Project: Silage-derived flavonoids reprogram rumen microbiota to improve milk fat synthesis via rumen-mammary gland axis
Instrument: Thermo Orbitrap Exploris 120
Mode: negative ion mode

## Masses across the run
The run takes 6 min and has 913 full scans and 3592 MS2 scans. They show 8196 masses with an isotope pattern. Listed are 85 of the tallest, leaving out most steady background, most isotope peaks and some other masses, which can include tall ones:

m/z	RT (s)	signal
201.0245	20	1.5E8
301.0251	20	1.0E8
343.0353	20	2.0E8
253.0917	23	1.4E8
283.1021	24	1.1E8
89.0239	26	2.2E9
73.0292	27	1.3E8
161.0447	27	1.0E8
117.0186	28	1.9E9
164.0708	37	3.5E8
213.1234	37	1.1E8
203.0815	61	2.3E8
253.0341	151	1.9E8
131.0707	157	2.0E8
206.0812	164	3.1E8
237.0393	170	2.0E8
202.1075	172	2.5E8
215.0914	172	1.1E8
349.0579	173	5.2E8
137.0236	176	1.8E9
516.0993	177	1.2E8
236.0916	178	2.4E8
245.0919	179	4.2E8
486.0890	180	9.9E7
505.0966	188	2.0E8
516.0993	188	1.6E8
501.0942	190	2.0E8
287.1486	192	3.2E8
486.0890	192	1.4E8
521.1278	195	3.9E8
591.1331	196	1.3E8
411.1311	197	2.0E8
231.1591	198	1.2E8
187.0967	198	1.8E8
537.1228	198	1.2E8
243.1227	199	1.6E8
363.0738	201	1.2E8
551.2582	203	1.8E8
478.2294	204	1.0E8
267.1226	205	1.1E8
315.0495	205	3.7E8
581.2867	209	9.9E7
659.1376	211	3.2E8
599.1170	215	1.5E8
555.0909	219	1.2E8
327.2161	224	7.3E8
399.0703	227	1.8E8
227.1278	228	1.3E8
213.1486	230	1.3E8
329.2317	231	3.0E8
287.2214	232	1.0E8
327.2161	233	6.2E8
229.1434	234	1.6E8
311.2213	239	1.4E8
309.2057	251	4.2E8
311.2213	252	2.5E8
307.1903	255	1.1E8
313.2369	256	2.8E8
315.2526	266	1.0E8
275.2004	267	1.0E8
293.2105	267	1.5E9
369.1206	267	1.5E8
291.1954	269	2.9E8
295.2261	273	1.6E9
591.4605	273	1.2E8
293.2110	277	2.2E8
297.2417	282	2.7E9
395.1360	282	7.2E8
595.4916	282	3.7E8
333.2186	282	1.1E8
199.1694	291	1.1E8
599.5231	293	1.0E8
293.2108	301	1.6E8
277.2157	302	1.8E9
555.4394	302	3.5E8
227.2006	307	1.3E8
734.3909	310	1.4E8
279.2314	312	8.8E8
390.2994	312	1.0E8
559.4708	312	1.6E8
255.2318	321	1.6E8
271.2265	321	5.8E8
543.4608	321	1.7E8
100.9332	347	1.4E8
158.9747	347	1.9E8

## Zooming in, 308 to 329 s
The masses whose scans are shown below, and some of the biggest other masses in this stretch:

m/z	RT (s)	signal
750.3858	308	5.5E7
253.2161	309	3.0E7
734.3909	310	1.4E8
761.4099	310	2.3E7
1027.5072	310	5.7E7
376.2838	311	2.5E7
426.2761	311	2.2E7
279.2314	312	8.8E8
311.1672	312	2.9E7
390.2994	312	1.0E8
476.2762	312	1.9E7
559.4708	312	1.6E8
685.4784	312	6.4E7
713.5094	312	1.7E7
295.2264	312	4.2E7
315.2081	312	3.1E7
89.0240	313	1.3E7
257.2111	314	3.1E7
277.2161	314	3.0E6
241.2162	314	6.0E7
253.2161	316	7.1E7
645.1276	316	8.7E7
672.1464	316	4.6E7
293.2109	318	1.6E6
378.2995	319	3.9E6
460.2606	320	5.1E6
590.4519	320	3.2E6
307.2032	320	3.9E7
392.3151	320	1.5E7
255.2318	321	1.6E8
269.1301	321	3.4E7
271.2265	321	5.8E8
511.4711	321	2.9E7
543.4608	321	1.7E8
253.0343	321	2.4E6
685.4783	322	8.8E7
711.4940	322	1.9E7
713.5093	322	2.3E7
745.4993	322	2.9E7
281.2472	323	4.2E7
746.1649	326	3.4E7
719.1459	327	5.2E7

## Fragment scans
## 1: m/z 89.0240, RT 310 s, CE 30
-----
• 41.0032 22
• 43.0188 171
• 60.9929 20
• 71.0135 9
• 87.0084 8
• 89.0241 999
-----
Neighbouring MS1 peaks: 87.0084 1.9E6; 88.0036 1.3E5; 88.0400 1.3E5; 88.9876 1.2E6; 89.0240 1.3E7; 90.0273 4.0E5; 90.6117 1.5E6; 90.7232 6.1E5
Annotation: Composition C3H5O3-; not identified further. May be an in-source fragment.
Peak assignments:
41.0032 = C2HO- (loss of CH4O2)
43.0188 = C2H3O- (loss of CH2O2)
60.9929 = CHO3- (loss of C2H4)
71.0135 = C3H3O2- (loss of H2O)
89.0241 = C3H5O3- (precursor)

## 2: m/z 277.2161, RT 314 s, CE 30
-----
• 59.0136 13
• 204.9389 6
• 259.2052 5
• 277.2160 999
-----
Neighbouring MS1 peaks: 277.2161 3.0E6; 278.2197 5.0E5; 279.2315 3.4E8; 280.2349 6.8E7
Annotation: Composition C18H29O2-; not identified further. Likely class: Fatty Acyls. May be an in-source fragment.
Peak assignments:
59.0136 = C2H3O2-
259.2052 = C18H27O- (loss of H2O)
277.2160 = C18H29O2- (precursor)

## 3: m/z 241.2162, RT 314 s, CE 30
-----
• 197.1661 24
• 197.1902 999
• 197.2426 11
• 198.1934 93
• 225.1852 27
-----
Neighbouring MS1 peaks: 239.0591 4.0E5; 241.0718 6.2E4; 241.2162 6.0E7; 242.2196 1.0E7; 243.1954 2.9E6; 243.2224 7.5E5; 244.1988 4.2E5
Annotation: Likely formula C15H30O2 ([M-H]-, ion C15H29O2-).
Ranked candidates for C15H30O2 [M-H]-:
3-hydroxypentadecan-2-one, CCCCCCCCCCCCC(O)C(C)=O (0.13)
2-hydroxypentadecan-4-one, CCCCCCCCCCCC(=O)CC(C)O (0.03)
none of these (0.84)
Peak assignments:
197.1902 = C13H25O- (loss of C2H4O)

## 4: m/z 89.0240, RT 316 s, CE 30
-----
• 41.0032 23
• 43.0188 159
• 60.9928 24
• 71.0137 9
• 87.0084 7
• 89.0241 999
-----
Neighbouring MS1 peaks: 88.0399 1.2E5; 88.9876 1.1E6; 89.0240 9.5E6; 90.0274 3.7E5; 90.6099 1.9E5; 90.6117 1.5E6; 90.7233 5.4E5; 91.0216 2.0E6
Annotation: Composition C3H5O3-; not identified further. May be an in-source fragment.
Peak assignments:
41.0032 = C2HO- (loss of CH4O2)
43.0188 = C2H3O- (loss of CH2O2)
60.9928 = CHO3- (loss of C2H4)
71.0137 = C3H3O2- (loss of H2O)
89.0241 = C3H5O3- (precursor)

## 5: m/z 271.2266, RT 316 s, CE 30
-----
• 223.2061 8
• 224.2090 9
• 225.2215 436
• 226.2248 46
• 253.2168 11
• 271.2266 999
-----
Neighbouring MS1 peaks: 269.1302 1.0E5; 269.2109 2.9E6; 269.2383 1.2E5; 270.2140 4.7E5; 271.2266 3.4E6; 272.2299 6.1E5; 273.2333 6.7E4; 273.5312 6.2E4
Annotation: Composition C16H31O3-; not identified further.
Peak assignments:
225.2215 = C15H29O- (loss of CH2O2)
271.2266 = C16H31O3- (precursor)

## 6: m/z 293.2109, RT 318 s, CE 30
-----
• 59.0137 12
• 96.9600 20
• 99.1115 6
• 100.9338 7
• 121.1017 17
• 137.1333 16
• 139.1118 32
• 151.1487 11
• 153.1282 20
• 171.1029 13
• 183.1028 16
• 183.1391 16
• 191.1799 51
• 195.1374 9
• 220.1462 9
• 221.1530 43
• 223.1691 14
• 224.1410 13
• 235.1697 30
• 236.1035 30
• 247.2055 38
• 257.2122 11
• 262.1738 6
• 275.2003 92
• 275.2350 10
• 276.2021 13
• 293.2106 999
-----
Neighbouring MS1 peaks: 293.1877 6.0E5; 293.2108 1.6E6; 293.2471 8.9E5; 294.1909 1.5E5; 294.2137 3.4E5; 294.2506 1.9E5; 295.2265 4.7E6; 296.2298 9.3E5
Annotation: Composition C18H29O3-; not identified further. Likely class: Fatty Acyls.
Peak assignments:
59.0137 = C2H3O2-
121.1017 = C9H13-
137.1333 = C10H17-
139.1118 = C9H15O-
151.1487 = C11H19-
153.1282 = C10H17O-
171.1029 = C9H15O3-
183.1028 = C10H15O3-
183.1391 = C11H19O2-
191.1799 = C14H23-
195.1374 = C12H19O2- (loss of C6H10O)
221.1530 = C14H21O2- (loss of C4H8O)
223.1691 = C14H23O2- (loss of C4H6O)
224.1410 = C13H20O3-•
235.1697 = C15H23O2- (loss of C3H6O)
247.2055 = C17H27O- (loss of CH2O2)
275.2003 = C18H27O2- (loss of H2O)
293.2106 = C18H29O3- (precursor)

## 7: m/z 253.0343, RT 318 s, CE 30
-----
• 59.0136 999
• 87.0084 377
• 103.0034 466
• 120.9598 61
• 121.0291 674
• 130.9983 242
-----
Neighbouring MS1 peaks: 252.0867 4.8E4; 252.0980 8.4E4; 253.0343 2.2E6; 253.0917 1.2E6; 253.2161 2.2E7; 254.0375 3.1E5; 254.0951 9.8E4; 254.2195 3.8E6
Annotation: Composition C11H9O7-; not identified further.
Peak assignments:
59.0136 = C2H3O2-
87.0084 = C3H3O3-
103.0034 = C3H3O4-
121.0291 = C7H5O2-
130.9983 = C4H3O5-

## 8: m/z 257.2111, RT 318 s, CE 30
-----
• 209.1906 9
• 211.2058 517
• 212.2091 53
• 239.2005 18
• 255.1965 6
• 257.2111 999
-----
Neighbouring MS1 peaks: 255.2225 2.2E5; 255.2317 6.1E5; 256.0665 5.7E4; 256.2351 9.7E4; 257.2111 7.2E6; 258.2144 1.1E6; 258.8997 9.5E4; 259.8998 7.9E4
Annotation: Composition C15H29O3-; not identified further. Likely class: Fatty Acyls.
Peak assignments:
211.2058 = C14H27O- (loss of CH2O2)
257.2111 = C15H29O3- (precursor)

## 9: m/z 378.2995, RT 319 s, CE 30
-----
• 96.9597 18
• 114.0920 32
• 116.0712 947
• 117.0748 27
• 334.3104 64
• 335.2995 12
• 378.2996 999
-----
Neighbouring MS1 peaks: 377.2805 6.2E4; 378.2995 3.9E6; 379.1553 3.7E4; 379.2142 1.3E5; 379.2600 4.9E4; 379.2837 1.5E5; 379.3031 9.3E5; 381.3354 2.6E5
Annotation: Composition C23H40NO3-; not identified further.
Peak assignments:
116.0712 = C5H10NO2-
334.3104 = C22H40NO- (loss of CO2)
378.2996 = C23H40NO3- (precursor)

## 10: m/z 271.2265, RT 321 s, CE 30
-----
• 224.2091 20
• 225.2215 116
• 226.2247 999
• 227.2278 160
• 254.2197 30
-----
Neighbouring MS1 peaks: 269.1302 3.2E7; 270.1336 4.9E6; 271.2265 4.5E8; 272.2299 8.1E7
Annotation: Composition C16H31O3-; not identified further. Much of the strong signal is not assigned to this ion.

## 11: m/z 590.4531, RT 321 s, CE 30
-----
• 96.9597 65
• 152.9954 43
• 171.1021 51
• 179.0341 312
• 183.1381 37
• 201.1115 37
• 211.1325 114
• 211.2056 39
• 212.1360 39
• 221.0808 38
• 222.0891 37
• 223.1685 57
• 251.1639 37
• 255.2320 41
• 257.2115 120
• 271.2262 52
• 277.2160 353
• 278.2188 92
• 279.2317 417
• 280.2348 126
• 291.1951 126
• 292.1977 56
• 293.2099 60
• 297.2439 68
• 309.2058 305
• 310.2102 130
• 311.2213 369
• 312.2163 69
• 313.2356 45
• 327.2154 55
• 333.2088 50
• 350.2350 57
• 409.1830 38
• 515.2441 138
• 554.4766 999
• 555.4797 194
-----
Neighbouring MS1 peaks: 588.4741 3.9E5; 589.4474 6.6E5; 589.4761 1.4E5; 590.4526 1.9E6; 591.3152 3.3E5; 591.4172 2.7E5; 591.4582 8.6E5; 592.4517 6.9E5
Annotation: Formula candidates: C33H65ClNO5-, score 0.23. Precursor loses HCl to 554.4766. Fragments with one fitting formula: 171.1021 C9H15O3-.

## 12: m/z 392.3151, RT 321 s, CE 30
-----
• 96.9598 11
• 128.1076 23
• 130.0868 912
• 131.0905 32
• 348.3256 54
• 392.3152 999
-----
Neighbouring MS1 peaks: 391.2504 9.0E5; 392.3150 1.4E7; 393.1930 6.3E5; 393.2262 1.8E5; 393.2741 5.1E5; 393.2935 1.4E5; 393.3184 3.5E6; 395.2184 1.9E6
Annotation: Composition C24H42NO3-; not identified further. Likely class: Carboxylic acids and derivatives.
Peak assignments:
130.0868 = C6H12NO2-
348.3256 = C23H42NO- (loss of CO2)
392.3152 = C24H42NO3- (precursor)

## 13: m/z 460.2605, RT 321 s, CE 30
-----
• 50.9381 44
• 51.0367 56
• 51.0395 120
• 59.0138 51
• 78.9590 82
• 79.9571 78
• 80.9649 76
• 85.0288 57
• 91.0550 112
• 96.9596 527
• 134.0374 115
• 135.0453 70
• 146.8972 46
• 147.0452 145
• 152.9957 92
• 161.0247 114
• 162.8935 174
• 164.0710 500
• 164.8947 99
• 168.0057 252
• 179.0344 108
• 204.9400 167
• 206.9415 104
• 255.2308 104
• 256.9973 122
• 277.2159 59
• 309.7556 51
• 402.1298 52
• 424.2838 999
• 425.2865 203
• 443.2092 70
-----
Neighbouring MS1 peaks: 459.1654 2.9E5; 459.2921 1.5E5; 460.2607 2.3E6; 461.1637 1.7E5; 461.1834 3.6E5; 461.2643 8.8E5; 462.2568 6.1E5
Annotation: Likely formula C27H39NO3 ([M+Cl]-, ion C27H39ClNO3-).
Peak assignments:
59.0138 = C2H3O2-
78.9590 = CClO2-
85.0288 = C4H5O2-
91.0550 = C7H7-
134.0374 = C5H9ClNO-
135.0453 = C8H7O2-
147.0452 = C9H7O2-
161.0247 = C9H5O3-
164.0710 = C9H10NO2-
277.2159 = C18H29O2-
424.2838 = C27H38NO3- (loss of HCl)

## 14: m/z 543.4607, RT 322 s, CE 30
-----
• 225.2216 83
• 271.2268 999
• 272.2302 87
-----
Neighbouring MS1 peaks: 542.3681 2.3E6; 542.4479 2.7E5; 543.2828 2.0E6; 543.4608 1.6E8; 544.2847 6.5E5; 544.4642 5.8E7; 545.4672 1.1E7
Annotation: Appears at about the same time as scan 5, and the two masses fit one molecule, C16H32O3, as [M-H]- there and [2M-H]- here. So this ion is probably C32H63O6-.
Peak assignments:
225.2216 = C15H29O-
271.2268 = C16H31O3-

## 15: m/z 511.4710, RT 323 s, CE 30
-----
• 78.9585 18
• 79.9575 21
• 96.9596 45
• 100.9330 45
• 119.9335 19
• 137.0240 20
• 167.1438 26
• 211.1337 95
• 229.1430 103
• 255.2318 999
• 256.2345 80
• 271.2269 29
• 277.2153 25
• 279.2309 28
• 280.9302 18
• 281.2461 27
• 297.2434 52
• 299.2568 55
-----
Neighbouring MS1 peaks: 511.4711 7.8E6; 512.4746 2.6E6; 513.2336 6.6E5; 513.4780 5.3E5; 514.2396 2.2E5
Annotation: Composition C32H63O4-; not identified further.
Peak assignments:
211.1337 = C12H19O3-
229.1430 = C12H21O4-
255.2318 = C16H31O2-

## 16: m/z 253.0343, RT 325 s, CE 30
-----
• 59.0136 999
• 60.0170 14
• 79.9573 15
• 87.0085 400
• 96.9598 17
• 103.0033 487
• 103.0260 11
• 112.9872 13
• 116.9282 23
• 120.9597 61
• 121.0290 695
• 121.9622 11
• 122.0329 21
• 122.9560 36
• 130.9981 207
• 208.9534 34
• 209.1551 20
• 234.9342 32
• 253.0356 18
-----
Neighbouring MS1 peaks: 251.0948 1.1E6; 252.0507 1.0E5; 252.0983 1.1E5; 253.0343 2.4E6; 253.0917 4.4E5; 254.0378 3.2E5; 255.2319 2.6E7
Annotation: Composition C11H9O7-; not identified further.
Peak assignments:
59.0136 = C2H3O2-
87.0085 = C3H3O3-
103.0033 = C3H3O4-
121.0290 = C7H5O2-
130.9981 = C4H3O5-
253.0356 = C11H9O7- (precursor)

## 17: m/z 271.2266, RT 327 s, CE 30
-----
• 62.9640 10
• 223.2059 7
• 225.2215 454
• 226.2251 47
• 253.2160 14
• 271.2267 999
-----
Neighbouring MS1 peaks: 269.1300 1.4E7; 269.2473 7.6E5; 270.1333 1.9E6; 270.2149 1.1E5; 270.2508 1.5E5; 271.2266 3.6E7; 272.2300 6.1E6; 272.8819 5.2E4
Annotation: Composition C16H31O3-; not identified further.
Peak assignments:
225.2215 = C15H29O- (loss of CH2O2)
271.2267 = C16H31O3- (precursor)

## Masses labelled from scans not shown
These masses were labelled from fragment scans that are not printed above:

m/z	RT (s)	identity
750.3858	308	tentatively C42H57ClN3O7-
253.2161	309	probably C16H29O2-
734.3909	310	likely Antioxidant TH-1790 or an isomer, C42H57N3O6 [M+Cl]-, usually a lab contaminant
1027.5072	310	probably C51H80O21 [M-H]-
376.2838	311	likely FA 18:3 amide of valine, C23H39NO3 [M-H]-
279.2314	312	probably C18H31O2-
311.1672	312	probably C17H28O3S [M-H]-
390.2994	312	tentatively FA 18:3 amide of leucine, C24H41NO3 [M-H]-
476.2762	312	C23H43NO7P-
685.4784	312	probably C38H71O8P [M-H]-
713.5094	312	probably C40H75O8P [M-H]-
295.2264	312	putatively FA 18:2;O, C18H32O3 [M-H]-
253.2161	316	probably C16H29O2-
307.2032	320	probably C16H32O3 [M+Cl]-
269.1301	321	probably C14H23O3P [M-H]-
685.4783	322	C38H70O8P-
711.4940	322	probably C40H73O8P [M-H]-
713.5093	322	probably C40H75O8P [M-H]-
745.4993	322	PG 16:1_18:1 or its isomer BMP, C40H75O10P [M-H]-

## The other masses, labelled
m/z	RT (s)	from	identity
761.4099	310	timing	probably [M+NO3]- of the molecule that gives 734.3909 (likely Antioxidant TH-1790 or an isomer), usually a lab contaminant
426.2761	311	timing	probably [M+Cl]- of the molecule that gives 390.2994 (tentatively FA 18:3 amide of leucine)
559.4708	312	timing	probably [2M-H]- of the molecule that gives 279.2314 (C18H32O2)
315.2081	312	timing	probably [M+Cl]- of the molecule that gives 279.2314 (C18H32O2)
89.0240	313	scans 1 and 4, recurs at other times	C3H5O3- (perhaps background, or a peak's tail)
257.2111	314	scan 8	C15H29O3-
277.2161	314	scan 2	C18H29O2-
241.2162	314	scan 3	probably C15H30O2 [M-H]-
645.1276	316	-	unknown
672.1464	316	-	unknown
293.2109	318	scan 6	C18H29O3-
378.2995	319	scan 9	C23H40NO3-
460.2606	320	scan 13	probably C27H39NO3 [M+Cl]-
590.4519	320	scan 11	unknown
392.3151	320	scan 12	C24H42NO3-
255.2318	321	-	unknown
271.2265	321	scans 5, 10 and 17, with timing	probably [M-H]- of the molecule that gives 307.2032 (C16H32O3)
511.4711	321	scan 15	C32H63O4-
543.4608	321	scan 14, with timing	probably [2M-H]- of the molecule that gives 307.2032 (C16H32O3)
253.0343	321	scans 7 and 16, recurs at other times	C11H9O7- (perhaps background, or a peak's tail)
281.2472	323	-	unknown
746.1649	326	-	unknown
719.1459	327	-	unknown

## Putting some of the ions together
- At 310 s, 2 masses probably come from one molecule, likely Antioxidant TH-1790 or an isomer (C42H57N3O6), usually a lab contaminant: 734.3909 [M+Cl]- and 761.4099 [M+NO3]-.
- At 312 s, 2 masses probably come from one molecule, tentatively FA 18:3 amide of leucine (C24H41NO3): 390.2994 [M-H]- and 426.2761 [M+Cl]-.
- At 312 s, 3 masses probably come from one molecule, C18H32O2: 279.2314 [M-H]-, 315.2081 [M+Cl]- and 559.4708 [2M-H]-.
- At 320 s, 3 masses probably come from one molecule, C16H32O3: 307.2032 [M+Cl]-, 271.2265 [M-H]- and 543.4608 [2M-H]-.